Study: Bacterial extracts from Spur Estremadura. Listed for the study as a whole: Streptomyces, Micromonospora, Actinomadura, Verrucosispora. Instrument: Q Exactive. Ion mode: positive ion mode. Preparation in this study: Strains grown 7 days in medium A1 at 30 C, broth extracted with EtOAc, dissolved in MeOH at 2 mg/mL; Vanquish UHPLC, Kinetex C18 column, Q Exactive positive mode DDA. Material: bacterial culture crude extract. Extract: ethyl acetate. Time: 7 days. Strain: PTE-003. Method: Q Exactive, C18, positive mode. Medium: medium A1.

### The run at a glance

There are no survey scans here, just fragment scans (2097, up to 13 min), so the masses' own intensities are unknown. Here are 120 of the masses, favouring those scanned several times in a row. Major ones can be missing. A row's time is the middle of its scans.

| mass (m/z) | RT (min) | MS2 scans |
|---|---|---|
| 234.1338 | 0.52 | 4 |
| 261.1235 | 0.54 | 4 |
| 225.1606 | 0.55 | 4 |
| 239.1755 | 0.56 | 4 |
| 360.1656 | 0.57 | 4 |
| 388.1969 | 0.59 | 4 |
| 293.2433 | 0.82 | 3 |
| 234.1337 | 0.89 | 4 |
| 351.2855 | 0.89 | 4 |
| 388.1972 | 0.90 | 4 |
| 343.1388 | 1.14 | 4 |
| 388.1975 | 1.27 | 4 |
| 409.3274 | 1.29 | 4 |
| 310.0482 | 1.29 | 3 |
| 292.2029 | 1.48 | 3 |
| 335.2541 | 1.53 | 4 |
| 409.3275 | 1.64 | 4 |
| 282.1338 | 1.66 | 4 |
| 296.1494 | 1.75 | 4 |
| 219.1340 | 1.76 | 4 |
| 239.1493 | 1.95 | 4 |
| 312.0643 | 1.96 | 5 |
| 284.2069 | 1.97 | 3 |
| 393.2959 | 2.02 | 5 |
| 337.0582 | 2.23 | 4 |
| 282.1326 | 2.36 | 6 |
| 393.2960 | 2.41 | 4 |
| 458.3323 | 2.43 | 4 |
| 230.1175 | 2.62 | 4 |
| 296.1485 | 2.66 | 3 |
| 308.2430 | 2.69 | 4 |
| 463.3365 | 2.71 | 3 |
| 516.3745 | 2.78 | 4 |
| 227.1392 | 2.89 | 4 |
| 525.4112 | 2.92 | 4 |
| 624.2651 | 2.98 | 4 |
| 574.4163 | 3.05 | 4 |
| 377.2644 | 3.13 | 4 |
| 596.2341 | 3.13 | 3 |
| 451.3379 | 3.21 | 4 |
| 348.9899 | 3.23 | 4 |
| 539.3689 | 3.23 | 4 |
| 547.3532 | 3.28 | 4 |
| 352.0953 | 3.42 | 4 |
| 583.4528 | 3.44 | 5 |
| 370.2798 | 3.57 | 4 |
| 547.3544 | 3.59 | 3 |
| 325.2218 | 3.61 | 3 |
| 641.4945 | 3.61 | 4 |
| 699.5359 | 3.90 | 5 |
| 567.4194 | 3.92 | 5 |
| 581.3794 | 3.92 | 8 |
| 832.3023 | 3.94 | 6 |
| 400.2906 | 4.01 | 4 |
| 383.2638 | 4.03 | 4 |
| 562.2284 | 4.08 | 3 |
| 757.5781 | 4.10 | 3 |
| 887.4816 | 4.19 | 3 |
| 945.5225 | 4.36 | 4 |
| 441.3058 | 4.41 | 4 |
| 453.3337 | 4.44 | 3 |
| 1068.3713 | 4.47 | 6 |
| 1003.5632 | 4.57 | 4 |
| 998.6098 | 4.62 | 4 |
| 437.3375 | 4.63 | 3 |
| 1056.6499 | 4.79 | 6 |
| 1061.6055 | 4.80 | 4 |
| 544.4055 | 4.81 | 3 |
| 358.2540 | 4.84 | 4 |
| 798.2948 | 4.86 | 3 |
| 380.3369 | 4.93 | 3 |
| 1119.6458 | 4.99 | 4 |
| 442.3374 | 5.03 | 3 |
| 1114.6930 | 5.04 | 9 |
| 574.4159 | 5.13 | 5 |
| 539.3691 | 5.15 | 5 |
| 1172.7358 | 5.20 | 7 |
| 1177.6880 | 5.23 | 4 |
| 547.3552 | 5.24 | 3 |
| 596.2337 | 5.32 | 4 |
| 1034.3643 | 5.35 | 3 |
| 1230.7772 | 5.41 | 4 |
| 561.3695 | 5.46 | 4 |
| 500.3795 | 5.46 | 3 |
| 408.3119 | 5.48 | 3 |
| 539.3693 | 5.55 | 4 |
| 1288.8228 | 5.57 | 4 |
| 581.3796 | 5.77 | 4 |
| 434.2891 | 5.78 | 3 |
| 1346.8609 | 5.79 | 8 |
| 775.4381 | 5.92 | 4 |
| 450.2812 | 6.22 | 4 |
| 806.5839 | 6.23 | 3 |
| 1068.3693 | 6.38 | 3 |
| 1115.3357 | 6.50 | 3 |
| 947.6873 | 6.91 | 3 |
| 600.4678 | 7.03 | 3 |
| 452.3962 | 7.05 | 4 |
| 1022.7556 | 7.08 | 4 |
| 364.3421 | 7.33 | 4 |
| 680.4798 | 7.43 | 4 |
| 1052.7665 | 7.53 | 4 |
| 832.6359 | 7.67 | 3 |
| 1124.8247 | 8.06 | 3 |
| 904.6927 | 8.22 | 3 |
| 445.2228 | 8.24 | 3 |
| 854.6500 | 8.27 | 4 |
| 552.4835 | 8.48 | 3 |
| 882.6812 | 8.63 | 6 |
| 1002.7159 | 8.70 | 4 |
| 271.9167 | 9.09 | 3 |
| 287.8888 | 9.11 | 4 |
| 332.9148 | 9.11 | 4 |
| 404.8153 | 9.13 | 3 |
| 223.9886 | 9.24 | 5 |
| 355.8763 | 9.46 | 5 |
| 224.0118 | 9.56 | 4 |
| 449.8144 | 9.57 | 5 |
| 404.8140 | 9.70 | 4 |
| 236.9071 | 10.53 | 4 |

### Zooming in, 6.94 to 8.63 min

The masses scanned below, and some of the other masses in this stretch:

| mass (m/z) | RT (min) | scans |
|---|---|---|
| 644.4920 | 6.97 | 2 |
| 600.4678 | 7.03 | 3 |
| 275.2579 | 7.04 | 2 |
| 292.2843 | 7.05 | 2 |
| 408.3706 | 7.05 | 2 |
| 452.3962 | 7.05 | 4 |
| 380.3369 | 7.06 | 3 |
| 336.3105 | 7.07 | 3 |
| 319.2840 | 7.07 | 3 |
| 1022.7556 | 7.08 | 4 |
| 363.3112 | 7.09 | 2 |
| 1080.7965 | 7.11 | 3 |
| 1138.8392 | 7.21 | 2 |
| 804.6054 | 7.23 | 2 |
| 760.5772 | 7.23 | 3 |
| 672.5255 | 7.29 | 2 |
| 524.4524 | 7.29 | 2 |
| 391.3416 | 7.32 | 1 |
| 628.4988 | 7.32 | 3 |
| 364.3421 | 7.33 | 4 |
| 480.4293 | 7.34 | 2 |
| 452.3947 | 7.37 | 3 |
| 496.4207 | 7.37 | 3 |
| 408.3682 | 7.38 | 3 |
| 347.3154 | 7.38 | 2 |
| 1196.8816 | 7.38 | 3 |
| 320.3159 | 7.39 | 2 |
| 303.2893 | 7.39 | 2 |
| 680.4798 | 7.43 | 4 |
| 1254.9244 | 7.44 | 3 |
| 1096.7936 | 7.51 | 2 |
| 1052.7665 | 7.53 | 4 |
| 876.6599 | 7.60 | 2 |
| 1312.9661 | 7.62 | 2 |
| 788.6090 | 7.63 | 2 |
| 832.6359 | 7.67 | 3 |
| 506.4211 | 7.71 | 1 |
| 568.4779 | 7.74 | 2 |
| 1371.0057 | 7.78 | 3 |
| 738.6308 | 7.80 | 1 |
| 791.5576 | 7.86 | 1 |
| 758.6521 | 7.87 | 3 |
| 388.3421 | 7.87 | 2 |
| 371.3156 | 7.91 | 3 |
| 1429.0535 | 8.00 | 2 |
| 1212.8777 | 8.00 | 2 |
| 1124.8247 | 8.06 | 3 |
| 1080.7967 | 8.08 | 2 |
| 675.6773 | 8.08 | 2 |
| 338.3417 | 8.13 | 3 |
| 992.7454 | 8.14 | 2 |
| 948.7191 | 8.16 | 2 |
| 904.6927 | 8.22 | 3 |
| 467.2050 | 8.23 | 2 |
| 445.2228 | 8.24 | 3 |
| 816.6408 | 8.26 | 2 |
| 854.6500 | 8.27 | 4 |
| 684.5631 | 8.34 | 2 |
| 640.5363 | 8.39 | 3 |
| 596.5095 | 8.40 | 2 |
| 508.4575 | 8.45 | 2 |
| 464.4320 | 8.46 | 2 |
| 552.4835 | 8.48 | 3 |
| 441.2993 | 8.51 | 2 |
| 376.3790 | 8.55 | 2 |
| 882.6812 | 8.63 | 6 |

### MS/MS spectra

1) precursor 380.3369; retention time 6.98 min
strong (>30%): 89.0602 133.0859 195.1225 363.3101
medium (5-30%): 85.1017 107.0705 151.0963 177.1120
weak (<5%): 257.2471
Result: [M+NH4]+ of C20H42O5; probably 3,6,9,12-Tetraoxatetracosan-1-ol, CCCCCCCCCCCCOCCOCCOCCOCCO or a near isomer. Likely class: Organooxygen compounds.
Peak assignments:
85.1017: C6H13+
107.0705: C4H11O3+
151.0963: C6H15O4+
195.1225: C8H19O5+
363.3101: C20H43O5+

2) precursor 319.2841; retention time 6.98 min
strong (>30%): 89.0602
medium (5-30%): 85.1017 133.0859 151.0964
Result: [M+H]+, C18H38O4, CCCCCCCCCCCCOCCOCCOCCO, Triethylene Glycol Monododecyl Ether [level 2] Branching and double-bond position are not determined by this spectrum.
Peak assignments:
85.1017: C6H13+
151.0964: C6H15O4+

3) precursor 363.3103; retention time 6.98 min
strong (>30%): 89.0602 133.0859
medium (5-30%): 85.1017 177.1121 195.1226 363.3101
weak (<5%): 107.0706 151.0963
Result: Appears at about the same time as scan 1, and the two masses fit one molecule, C20H42O5, as [M+NH4]+ there and [M+H]+ here. So this ion is probably C20H43O5+.
Peak assignments:
85.1017: C6H13+
107.0706: C4H11O3+
151.0963: C6H15O4+
195.1226: C8H19O5+
363.3101: C20H43O5+ precursor

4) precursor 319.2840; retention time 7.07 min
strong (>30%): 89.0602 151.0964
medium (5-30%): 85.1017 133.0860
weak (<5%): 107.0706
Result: Level 2: Triethylene Glycol Monododecyl Ether | C18H38O4 | [M+H]+ | C(CCC)CCCCCCCCOCCOCCOCCO Chain isomers are possible.
Peak assignments:
85.1017: C6H13+
107.0706: C4H11O3+
151.0964: C6H15O4+

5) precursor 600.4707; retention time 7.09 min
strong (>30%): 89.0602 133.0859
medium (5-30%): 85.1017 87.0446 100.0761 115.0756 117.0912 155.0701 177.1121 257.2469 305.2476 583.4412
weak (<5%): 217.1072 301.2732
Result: The ion is C30H66NO10+. Likely class: Organooxygen compounds.
Peak assignments:
85.1017: C6H13+
87.0446: C4H7O2+
89.0602: C4H9O2+
115.0756: C6H11O2+
117.0912: C6H13O2+
133.0859: C6H13O3+
155.0701: C8H11O3+
177.1121: C8H17O4+
217.1072: C10H17O5+
257.2469: C16H33O2+
301.2732: C18H37O3+
305.2476: C20H33O2+
583.4412: C30H63O10+

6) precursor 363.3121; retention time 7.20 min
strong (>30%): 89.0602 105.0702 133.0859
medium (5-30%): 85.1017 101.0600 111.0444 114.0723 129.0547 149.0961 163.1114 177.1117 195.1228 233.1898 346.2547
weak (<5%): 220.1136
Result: This mass peaks at the same time as that of scan 1, and together they fit one molecule, C20H42O5, as [M+NH4]+ there and [M+H]+ here. That would make the ion C20H43O5+.
Chance of each structure for C20H42O5 [M+H]+:
3,6,9,12-Tetraoxatetracosan-1-ol, CCCCCCCCCCCCOCCOCCOCCOCCO 0.25
2-[2-[2-[2-(3-methylundecoxy)ethoxy]ethoxy]ethoxy]ethanol, CCCCCCCCC(C)CCOCCOCCOCCOCCO 0.03
something else 0.72
Peak assignments:
85.1017: C6H13+
101.0600: C5H9O2+
105.0702: C8H9+
111.0444: C6H7O2+
129.0547: C6H9O3+
149.0961: C10H13O+
163.1114: C11H15O+
195.1228: C8H19O5+

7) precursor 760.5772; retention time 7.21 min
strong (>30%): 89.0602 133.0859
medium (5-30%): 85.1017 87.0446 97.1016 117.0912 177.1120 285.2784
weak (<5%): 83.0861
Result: Ion C38H82NO13+, likely [M+NH4]+ of C38H78O13; structure open. Likely class: Organooxygen compounds.
Peak assignments:
83.0861: C6H11+
85.1017: C6H13+
87.0446: C4H7O2+
89.0602: C4H9O2+
97.1016: C7H13+
117.0912: C6H13O2+
133.0859: C6H13O3+
177.1120: C8H17O4+
285.2784: C18H37O2+

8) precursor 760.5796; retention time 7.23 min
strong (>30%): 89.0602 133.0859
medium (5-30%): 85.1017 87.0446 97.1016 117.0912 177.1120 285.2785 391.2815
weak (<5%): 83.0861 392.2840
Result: Ion C38H82NO13+, likely [M+NH4]+ of C38H78O13; structure open. Likely class: Organooxygen compounds.
Peak assignments:
83.0861: C6H11+
85.1017: C6H13+
87.0446: C4H7O2+
89.0602: C4H9O2+
97.1016: C7H13+
117.0912: C6H13O2+
133.0859: C6H13O3+
177.1120: C8H17O4+
285.2785: C18H37O2+

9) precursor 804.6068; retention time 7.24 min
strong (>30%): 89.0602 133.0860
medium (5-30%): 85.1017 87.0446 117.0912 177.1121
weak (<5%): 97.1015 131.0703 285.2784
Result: Ion C40H86NO14+, likely [M+NH4]+ of C40H82O14; structure open. Likely class: Organooxygen compounds.
Chance of each structure for C40H82O14 [M+NH4]+:
CCCCCCCCCCCCCCOCCOCCOCCOCCOCCOCCOCCOCCOCCOCCOCCOCCOCCO 0.49
something else 0.51
Peak assignments:
85.1017: C6H13+
87.0446: C4H7O2+
89.0602: C4H9O2+
97.1015: C7H13+
117.0912: C6H13O2+
131.0703: C6H11O3+
133.0860: C6H13O3+
177.1121: C8H17O4+
285.2784: C18H37O2+

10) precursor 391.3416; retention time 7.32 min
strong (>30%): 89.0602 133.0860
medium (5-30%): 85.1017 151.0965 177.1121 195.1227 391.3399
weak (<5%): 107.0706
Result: [M+H]+ of C22H46O5; probably 2-[2-[2-(2-tetradecoxyethoxy)ethoxy]ethoxy]ethanol, CCCCCCCCCCCCCCOCCOCCOCCOCCO or a near isomer. Likely class: Organooxygen compounds.
Peak assignments:
85.1017: C6H13+
107.0706: C4H11O3+
151.0965: C6H15O4+
195.1227: C8H19O5+
391.3399: C22H47O5+ precursor

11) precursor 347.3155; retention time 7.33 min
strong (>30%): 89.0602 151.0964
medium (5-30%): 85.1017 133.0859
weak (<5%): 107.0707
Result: The ion is C20H43O4+. Likely class: Organooxygen compounds.
Peak assignments:
85.1017: C6H13+
107.0707: C4H11O3+
151.0964: C6H15O4+

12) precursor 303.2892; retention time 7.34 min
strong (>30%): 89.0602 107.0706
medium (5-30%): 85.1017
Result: Tentatively 2-(2-tetradecoxyethoxy)ethanol, CCCCCCCCCCCCCCOCCOCCO or a related isomer (C18H38O3, [M+H]+).
Peak assignments:
85.1017: C6H13+
107.0706: C4H11O3+

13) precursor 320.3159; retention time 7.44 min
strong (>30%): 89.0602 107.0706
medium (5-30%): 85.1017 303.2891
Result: Elutes with scan 12, and together they fit one molecule, C18H38O3, as [M+H]+ there and [M+NH4]+ here. So this ion is probably C18H42NO3+.
Chance of each structure for C18H38O3 [M+NH4]+:
2-(2-tetradecoxyethoxy)ethanol, CCCCCCCCCCCCCCOCCOCCO 0.25
CC(C)CCCCCCCCCCCOCCOCCO (in silico) 0.04
something else 0.71
Peak assignments:
85.1017: C6H13+
107.0706: C4H11O3+
303.2891: C18H39O3+

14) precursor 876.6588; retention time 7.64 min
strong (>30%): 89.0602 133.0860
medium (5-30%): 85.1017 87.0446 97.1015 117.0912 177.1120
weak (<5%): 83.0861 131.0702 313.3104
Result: Ion C44H94NO15+, likely [M+NH4]+ of C44H90O15; structure open. Likely class: Organooxygen compounds.
Chance of each structure for C44H90O15 [M+NH4]+:
CCCCCCCCCCCCCCCCOCCOCCOCCOCCOCCOCCOCCOCCOCCOCCOCCOCCOCCOCCO 0.43
something else 0.57
Peak assignments:
83.0861: C6H11+
85.1017: C6H13+
87.0446: C4H7O2+
89.0602: C4H9O2+
97.1015: C7H13+
117.0912: C6H13O2+
131.0702: C6H11O3+
133.0860: C6H13O3+
177.1120: C8H17O4+
313.3104: C20H41O2+

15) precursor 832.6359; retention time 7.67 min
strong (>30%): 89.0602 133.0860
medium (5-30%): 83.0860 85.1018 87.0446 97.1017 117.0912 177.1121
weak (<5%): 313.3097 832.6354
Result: Ion C42H90NO14+, likely [M+NH4]+ of C42H86O14; structure open. Likely class: Organooxygen compounds.
Peak assignments:
83.0860: C6H11+
85.1018: C6H13+
87.0446: C4H7O2+
89.0602: C4H9O2+
97.1017: C7H13+
117.0912: C6H13O2+
133.0860: C6H13O3+
177.1121: C8H17O4+
313.3097: C20H41O2+
832.6354: C42H90NO14+ precursor

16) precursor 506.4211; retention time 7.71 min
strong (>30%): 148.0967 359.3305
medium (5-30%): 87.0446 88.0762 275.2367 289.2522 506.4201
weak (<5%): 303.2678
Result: Ranked ion formulas (unconfirmed): C31H56NO4+, score 0.87. Assuming C31H56NO4+: fragments: 359.3305 C25H43O+, 303.2678 C21H35O+, 289.2522 C20H33O+, 275.2367 C19H31O+, 148.0967 C6H14NO3+, 88.0762 C4H10NO+, 87.0446 C4H7O2+.

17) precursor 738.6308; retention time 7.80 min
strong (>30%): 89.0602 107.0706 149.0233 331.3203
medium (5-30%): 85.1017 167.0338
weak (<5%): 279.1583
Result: Fragments with one fitting formula: 107.0706 C4H11O3+, 89.0602 C4H9O2+, 85.1017 C6H13+.

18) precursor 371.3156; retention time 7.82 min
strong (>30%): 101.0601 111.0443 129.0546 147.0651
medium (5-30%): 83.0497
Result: Putatively Di(2-ethylhexyl) adipate (C22H42O4, [M+H]+): CCCCC(CC)COC(=O)CCCCC(=O)OCC(CC)CCCC. Belongs to Fatty Acyls.
Peak assignments:
83.0497: C5H7O+
101.0601: C5H9O2+
111.0443: C6H7O2+
129.0546: C6H9O3+
147.0651: C6H11O4+

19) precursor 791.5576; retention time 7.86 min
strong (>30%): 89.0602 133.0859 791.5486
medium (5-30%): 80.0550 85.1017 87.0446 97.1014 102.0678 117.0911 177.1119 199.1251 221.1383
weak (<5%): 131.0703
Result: Fragments with one fitting formula: 97.1014 C7H13+, 89.0602 C4H9O2+, 87.0446 C4H7O2+, 85.1017 C6H13+.

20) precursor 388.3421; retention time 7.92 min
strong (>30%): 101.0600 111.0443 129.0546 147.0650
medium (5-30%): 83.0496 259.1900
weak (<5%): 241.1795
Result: Appears at about the same time as scan 18, and together they fit one molecule, C22H42O4, as [M+H]+ there and [M+NH4]+ here. The ion is then C22H46NO4+.
Peak assignments:
83.0496: C5H7O+
101.0600: C5H9O2+
111.0443: C6H7O2+
129.0546: C6H9O3+
147.0650: C6H11O4+
259.1900: C14H27O4+

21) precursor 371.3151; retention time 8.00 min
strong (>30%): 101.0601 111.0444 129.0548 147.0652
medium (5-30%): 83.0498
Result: Di(2-ethylhexyl) adipate, C22H42O4, [M+H]+, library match (level 2). SMILES CCCCC(CC)COC(=O)CCCCC(=O)OCC(CC)CCCC. (Fatty Acyls).
Peak assignments:
83.0498: C5H7O+
101.0601: C5H9O2+
111.0444: C6H7O2+
129.0548: C6H9O3+
147.0652: C6H11O4+

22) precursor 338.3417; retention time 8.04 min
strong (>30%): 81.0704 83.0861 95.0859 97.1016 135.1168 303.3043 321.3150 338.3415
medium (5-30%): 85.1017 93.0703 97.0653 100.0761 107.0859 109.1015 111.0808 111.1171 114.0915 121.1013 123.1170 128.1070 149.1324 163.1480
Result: The ion is C22H44NO+. Likely class: Fatty Acyls.
Peak assignments:
81.0704: C6H9+
83.0861: C6H11+
85.1017: C6H13+
93.0703: C7H9+
95.0859: C7H11+
97.0653: C6H9O+
97.1016: C7H13+
100.0761: C5H10NO+
107.0859: C8H11+
109.1015: C8H13+
111.0808: C7H11O+
111.1171: C8H15+
114.0915: C6H12NO+
121.1013: C9H13+
123.1170: C9H15+
128.1070: C7H14NO+
135.1168: C10H15+
149.1324: C11H17+
163.1480: C12H19+
303.3043: C22H39+
321.3150: C22H41O+
338.3415: C22H44NO+ precursor

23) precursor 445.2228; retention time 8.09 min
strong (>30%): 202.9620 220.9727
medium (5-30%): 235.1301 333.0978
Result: Best structure, with high confidence: Docusate, CCCCC(CC)COC(=O)CC(C(=O)OCC(CC)CCCC)S(=O)(=O)O (C20H38O7S, [M+Na]+). Likely class: Fatty Acyls.
Chance of each structure for C20H38O7S [M+Na]+:
Docusate, CCCCC(CC)COC(=O)CC(C(=O)OCC(CC)CCCC)S(=O)(=O)O 0.90
something else 0.10
Peak assignments:
202.9620: C4H4NaO6S+
220.9727: C4H6NaO7S+
235.1301: C12H20NaO3+
333.0978: C12H22NaO7S+

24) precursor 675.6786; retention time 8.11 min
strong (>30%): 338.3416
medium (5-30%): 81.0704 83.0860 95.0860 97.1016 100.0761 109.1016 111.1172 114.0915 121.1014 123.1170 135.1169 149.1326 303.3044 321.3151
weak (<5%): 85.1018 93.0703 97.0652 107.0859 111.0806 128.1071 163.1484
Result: The ion is C44H87N2O2+. Likely class: Fatty Acyls.
Peak assignments:
81.0704: C6H9+
83.0860: C6H11+
85.1018: C6H13+
93.0703: C7H9+
95.0860: C7H11+
97.0652: C6H9O+
97.1016: C7H13+
100.0761: C5H10NO+
107.0859: C8H11+
109.1016: C8H13+
111.0806: C7H11O+
111.1172: C8H15+
114.0915: C6H12NO+
121.1014: C9H13+
123.1170: C9H15+
128.1071: C7H14NO+
135.1169: C10H15+
149.1326: C11H17+
163.1484: C12H19+
303.3044: C22H39+
321.3151: C22H41O+
338.3416: C22H44NO+

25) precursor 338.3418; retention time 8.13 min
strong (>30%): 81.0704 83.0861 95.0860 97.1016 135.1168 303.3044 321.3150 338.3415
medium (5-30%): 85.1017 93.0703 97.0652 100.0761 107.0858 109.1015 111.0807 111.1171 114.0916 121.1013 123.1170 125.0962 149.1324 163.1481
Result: The ion is C22H44NO+. Likely class: Fatty Acyls.
Peak assignments:
81.0704: C6H9+
83.0861: C6H11+
85.1017: C6H13+
93.0703: C7H9+
95.0860: C7H11+
97.0652: C6H9O+
97.1016: C7H13+
100.0761: C5H10NO+
107.0858: C8H11+
109.1015: C8H13+
111.0807: C7H11O+
111.1171: C8H15+
114.0916: C6H12NO+
121.1013: C9H13+
123.1170: C9H15+
125.0962: C8H13O+
135.1168: C10H15+
149.1324: C11H17+
163.1481: C12H19+
303.3044: C22H39+
321.3150: C22H41O+
338.3415: C22H44NO+ precursor

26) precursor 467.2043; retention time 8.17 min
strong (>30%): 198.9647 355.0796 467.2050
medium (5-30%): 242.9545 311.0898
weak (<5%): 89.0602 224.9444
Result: Comes out with scan 23, and the two masses fit one molecule, C20H38O7S, as [M+Na]+ there and [M+2Na-H]+ here. From this scan alone: Ranked ion formulas (unconfirmed): C20H36O10P+, score 0.39.

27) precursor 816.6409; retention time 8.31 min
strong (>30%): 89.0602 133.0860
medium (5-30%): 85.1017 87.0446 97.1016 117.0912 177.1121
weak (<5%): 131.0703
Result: Ion C42H90NO13+, likely [M+NH4]+ of C42H86O13; structure open. Likely class: Organooxygen compounds.
Peak assignments:
85.1017: C6H13+
87.0446: C4H7O2+
89.0602: C4H9O2+
97.1016: C7H13+
117.0912: C6H13O2+
131.0703: C6H11O3+
133.0860: C6H13O3+
177.1121: C8H17O4+

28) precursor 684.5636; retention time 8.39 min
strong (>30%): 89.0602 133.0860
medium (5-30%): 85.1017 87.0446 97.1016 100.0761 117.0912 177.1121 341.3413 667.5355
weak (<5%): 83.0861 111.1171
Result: The ion is C36H78NO10+. Likely class: Organooxygen compounds.
Peak assignments:
83.0861: C6H11+
85.1017: C6H13+
87.0446: C4H7O2+
97.1016: C7H13+
111.1171: C8H15+
117.0912: C6H13O2+
341.3413: C22H45O2+
667.5355: C36H75O10+

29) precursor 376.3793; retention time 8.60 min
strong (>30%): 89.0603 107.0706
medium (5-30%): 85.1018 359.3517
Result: Ion C22H50NO3+, likely [M+NH4]+ of C22H46O3; structure open.
Chance of each structure for C22H46O3 [M+NH4]+:
2-(2-octadecoxyethoxy)ethanol, CCCCCCCCCCCCCCCCCCOCCOCCO 0.42
2-[2-(16-methylheptadecoxy)ethoxy]ethanol, CC(C)CCCCCCCCCCCCCCCOCCOCCO 0.16
something else 0.42
Peak assignments:
85.1018: C6H13+
107.0706: C4H11O3+
359.3517: C22H47O3+

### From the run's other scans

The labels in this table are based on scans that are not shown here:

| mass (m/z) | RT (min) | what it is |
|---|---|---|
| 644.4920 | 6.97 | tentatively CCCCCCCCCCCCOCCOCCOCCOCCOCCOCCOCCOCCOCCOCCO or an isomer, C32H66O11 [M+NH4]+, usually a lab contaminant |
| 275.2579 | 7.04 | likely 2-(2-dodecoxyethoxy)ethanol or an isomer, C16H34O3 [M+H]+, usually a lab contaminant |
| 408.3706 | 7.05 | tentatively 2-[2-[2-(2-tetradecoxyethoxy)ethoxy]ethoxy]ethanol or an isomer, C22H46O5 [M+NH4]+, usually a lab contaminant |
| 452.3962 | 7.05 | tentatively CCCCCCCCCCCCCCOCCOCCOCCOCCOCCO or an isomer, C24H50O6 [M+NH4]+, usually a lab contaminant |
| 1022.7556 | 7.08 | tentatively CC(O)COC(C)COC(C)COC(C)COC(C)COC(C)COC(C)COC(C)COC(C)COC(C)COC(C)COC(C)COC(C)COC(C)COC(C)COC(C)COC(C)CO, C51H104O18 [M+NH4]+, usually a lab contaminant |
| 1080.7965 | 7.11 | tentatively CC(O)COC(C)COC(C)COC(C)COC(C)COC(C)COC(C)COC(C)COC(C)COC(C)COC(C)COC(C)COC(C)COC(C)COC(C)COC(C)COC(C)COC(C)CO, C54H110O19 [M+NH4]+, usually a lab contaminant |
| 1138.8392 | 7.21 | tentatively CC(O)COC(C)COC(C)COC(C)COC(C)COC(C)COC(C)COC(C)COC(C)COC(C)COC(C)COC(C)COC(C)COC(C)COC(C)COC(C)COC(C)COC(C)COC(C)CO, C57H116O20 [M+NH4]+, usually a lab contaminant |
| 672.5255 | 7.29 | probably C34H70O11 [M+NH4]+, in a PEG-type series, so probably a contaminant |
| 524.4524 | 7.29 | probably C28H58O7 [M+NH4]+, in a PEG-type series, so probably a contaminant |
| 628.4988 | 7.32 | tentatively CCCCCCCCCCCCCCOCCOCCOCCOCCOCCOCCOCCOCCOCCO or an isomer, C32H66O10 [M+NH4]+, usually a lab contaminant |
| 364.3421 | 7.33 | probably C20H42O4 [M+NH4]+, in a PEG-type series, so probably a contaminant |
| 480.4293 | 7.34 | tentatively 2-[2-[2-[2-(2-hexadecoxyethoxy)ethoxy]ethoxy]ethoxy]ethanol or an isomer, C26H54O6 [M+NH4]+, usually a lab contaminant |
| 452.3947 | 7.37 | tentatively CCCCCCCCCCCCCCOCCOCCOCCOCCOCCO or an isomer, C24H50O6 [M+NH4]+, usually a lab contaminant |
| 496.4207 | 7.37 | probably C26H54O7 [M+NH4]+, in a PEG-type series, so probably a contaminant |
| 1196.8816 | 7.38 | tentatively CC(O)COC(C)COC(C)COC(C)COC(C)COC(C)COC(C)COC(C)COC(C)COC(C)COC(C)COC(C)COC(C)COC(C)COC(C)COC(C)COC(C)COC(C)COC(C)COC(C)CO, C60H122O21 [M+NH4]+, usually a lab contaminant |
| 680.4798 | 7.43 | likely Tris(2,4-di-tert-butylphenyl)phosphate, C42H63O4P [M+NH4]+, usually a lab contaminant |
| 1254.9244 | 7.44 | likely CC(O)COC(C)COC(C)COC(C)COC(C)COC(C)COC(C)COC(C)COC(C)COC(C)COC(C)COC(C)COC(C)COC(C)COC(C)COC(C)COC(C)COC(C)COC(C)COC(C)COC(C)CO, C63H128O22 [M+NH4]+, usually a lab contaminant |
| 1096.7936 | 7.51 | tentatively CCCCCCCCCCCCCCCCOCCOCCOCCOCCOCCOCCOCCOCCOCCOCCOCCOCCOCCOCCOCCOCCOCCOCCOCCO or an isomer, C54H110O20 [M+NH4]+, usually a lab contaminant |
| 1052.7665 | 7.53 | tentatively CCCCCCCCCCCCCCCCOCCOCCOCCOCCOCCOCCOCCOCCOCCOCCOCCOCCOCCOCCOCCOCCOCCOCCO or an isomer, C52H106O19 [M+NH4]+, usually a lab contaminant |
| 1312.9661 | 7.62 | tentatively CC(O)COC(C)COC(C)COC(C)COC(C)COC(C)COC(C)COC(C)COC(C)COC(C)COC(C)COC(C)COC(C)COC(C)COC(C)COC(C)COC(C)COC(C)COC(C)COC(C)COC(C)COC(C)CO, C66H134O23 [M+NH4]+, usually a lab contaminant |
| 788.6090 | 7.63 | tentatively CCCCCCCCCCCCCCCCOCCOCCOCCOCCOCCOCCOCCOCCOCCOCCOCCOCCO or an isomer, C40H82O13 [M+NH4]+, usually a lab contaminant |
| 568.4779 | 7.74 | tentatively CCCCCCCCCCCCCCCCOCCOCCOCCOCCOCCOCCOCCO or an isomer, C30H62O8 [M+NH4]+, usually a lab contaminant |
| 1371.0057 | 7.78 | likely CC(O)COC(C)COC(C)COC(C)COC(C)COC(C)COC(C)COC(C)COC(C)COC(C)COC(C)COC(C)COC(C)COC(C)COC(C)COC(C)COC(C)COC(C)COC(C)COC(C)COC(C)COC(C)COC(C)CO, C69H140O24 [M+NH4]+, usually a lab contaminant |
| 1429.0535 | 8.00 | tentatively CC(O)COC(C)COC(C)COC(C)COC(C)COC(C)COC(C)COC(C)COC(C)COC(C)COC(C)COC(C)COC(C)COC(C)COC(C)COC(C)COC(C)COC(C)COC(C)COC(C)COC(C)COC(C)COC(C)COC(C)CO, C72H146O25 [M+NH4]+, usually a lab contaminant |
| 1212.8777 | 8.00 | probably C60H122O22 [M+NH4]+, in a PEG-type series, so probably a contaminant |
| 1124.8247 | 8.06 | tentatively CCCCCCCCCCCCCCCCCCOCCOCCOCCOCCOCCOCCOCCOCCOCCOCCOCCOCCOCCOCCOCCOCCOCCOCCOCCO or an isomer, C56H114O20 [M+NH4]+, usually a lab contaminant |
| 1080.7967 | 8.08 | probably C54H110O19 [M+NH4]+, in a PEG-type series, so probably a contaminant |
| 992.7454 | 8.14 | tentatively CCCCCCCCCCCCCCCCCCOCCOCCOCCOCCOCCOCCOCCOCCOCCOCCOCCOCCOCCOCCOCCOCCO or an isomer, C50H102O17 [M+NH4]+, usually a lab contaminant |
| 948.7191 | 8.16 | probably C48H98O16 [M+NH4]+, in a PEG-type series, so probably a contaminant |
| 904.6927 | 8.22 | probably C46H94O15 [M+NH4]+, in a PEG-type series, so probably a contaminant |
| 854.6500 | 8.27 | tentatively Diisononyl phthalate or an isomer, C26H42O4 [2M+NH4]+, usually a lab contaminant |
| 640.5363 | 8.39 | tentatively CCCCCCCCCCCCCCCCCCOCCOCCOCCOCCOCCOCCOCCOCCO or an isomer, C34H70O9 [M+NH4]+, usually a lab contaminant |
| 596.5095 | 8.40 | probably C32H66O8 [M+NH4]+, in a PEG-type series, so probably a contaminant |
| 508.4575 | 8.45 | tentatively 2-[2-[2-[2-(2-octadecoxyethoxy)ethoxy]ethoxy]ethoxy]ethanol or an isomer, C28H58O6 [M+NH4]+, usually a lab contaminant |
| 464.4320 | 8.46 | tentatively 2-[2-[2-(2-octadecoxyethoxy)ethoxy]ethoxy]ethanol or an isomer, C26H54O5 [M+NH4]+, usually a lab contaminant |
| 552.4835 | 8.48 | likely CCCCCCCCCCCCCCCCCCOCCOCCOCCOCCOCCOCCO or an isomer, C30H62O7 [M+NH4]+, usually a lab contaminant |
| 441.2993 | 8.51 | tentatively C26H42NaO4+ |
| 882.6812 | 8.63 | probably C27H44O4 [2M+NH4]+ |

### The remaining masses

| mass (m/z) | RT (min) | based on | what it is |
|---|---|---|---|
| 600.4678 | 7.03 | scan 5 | C30H66NO10+, in a PEG-type series, so probably a contaminant |
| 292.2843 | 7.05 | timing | probably [M+NH4]+ of the molecule that gives 275.2579 (likely 2-(2-dodecoxyethoxy)ethanol or an isomer), usually a lab contaminant |
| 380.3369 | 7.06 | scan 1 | likely 3,6,9,12-Tetraoxatetracosan-1-ol or an isomer, C20H42O5 [M+NH4]+, usually a lab contaminant |
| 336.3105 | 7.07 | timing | probably [M+NH4]+ of the molecule that gives 319.2840 (putatively Triethylene Glycol Monododecyl Ether or an isomer), usually a lab contaminant |
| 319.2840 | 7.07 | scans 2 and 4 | putatively Triethylene Glycol Monododecyl Ether or an isomer, C18H38O4 [M+H]+, usually a lab contaminant |
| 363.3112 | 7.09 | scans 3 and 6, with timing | probably [M+H]+ of the molecule that gives 380.3369 (likely 3,6,9,12-Tetraoxatetracosan-1-ol or an isomer), usually a lab contaminant |
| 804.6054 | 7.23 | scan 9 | probably C40H82O14 [M+NH4]+, in a PEG-type series, so probably a contaminant |
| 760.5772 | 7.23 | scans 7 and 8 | probably C38H78O13 [M+NH4]+, in a PEG-type series, so probably a contaminant |
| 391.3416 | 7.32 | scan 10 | likely 2-[2-[2-(2-tetradecoxyethoxy)ethoxy]ethoxy]ethanol or an isomer, C22H46O5 [M+H]+, usually a lab contaminant |
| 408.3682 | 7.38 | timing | probably [M+NH4]+ of the molecule that gives 391.3416 (C22H46O5), usually a lab contaminant |
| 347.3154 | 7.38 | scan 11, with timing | probably [M+H]+ of the molecule that gives 364.3421 (C20H42O4), in a PEG-type series, so probably a contaminant |
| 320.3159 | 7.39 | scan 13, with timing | probably [M+NH4]+ of the molecule that gives 303.2893 (tentatively 2-(2-tetradecoxyethoxy)ethanol or an isomer), usually a lab contaminant |
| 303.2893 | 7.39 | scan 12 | tentatively 2-(2-tetradecoxyethoxy)ethanol or an isomer, C18H38O3 [M+H]+, usually a lab contaminant |
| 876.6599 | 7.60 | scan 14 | probably C44H90O15 [M+NH4]+, in a PEG-type series, so probably a contaminant |
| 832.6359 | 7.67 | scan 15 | probably C42H86O14 [M+NH4]+, in a PEG-type series, so probably a contaminant |
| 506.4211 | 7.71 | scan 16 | unknown |
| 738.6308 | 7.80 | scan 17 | unknown |
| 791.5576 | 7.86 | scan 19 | unknown |
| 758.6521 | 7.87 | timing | probably [2M+NH4]+ of the molecule that gives 371.3156 (putatively Di(2-ethylhexyl) adipate), usually a lab contaminant |
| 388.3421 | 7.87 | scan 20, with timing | probably [M+NH4]+ of the molecule that gives 371.3156 (putatively Di(2-ethylhexyl) adipate), usually a lab contaminant |
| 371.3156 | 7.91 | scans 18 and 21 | putatively Di(2-ethylhexyl) adipate, C22H42O4 [M+H]+, usually a lab contaminant |
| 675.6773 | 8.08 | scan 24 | C44H87N2O2+ |
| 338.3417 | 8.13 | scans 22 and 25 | C22H44NO+ |
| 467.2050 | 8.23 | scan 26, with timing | probably [M+2Na-H]+ of the molecule that gives 445.2228 (Docusate), usually a lab contaminant |
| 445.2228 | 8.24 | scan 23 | Docusate, C20H38O7S [M+Na]+, usually a lab contaminant |
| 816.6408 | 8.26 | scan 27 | probably C42H86O13 [M+NH4]+, in a PEG-type series, so probably a contaminant |
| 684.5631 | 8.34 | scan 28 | C36H78NO10+, in a PEG-type series, so probably a contaminant |
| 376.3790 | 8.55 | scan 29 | probably C22H46O3 [M+NH4]+, in a PEG-type series, so probably a contaminant |

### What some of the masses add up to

- At 7.04 min, 2 masses probably come from one molecule, likely 2-(2-dodecoxyethoxy)ethanol or an isomer (C16H34O3), usually a lab contaminant: 275.2579 [M+H]+ and 292.2843 [M+NH4]+.
- At 7.06 min, 2 masses probably come from one molecule, likely 3,6,9,12-Tetraoxatetracosan-1-ol or an isomer (C20H42O5), usually a lab contaminant: 380.3369 [M+NH4]+ and 363.3112 [M+H]+.
- At 7.07 min, 2 masses probably come from one molecule, putatively Triethylene Glycol Monododecyl Ether or an isomer (C18H38O4), usually a lab contaminant: 319.2840 [M+H]+ and 336.3105 [M+NH4]+.
- At 7.32 min, 2 masses probably come from one molecule, likely 2-[2-[2-(2-tetradecoxyethoxy)ethoxy]ethoxy]ethanol or an isomer (C22H46O5), usually a lab contaminant: 391.3416 [M+H]+ and 408.3682 [M+NH4]+.
- At 7.33 min, 2 masses probably come from one molecule, C20H42O4, in a PEG-type series, so probably a contaminant: 364.3421 [M+NH4]+ and 347.3154 [M+H]+.
- At 7.39 min, 2 masses probably come from one molecule, tentatively 2-(2-tetradecoxyethoxy)ethanol or an isomer (C18H38O3), usually a lab contaminant: 303.2893 [M+H]+ and 320.3159 [M+NH4]+.
- At 7.91 min, 3 masses probably come from one molecule, putatively Di(2-ethylhexyl) adipate (C22H42O4), usually a lab contaminant: 371.3156 [M+H]+, 388.3421 [M+NH4]+ and 758.6521 [2M+NH4]+.
- At 8.24 min, 2 masses probably come from one molecule, Docusate (C20H38O7S), usually a lab contaminant: 445.2228 [M+Na]+ and 467.2050 [M+2Na-H]+.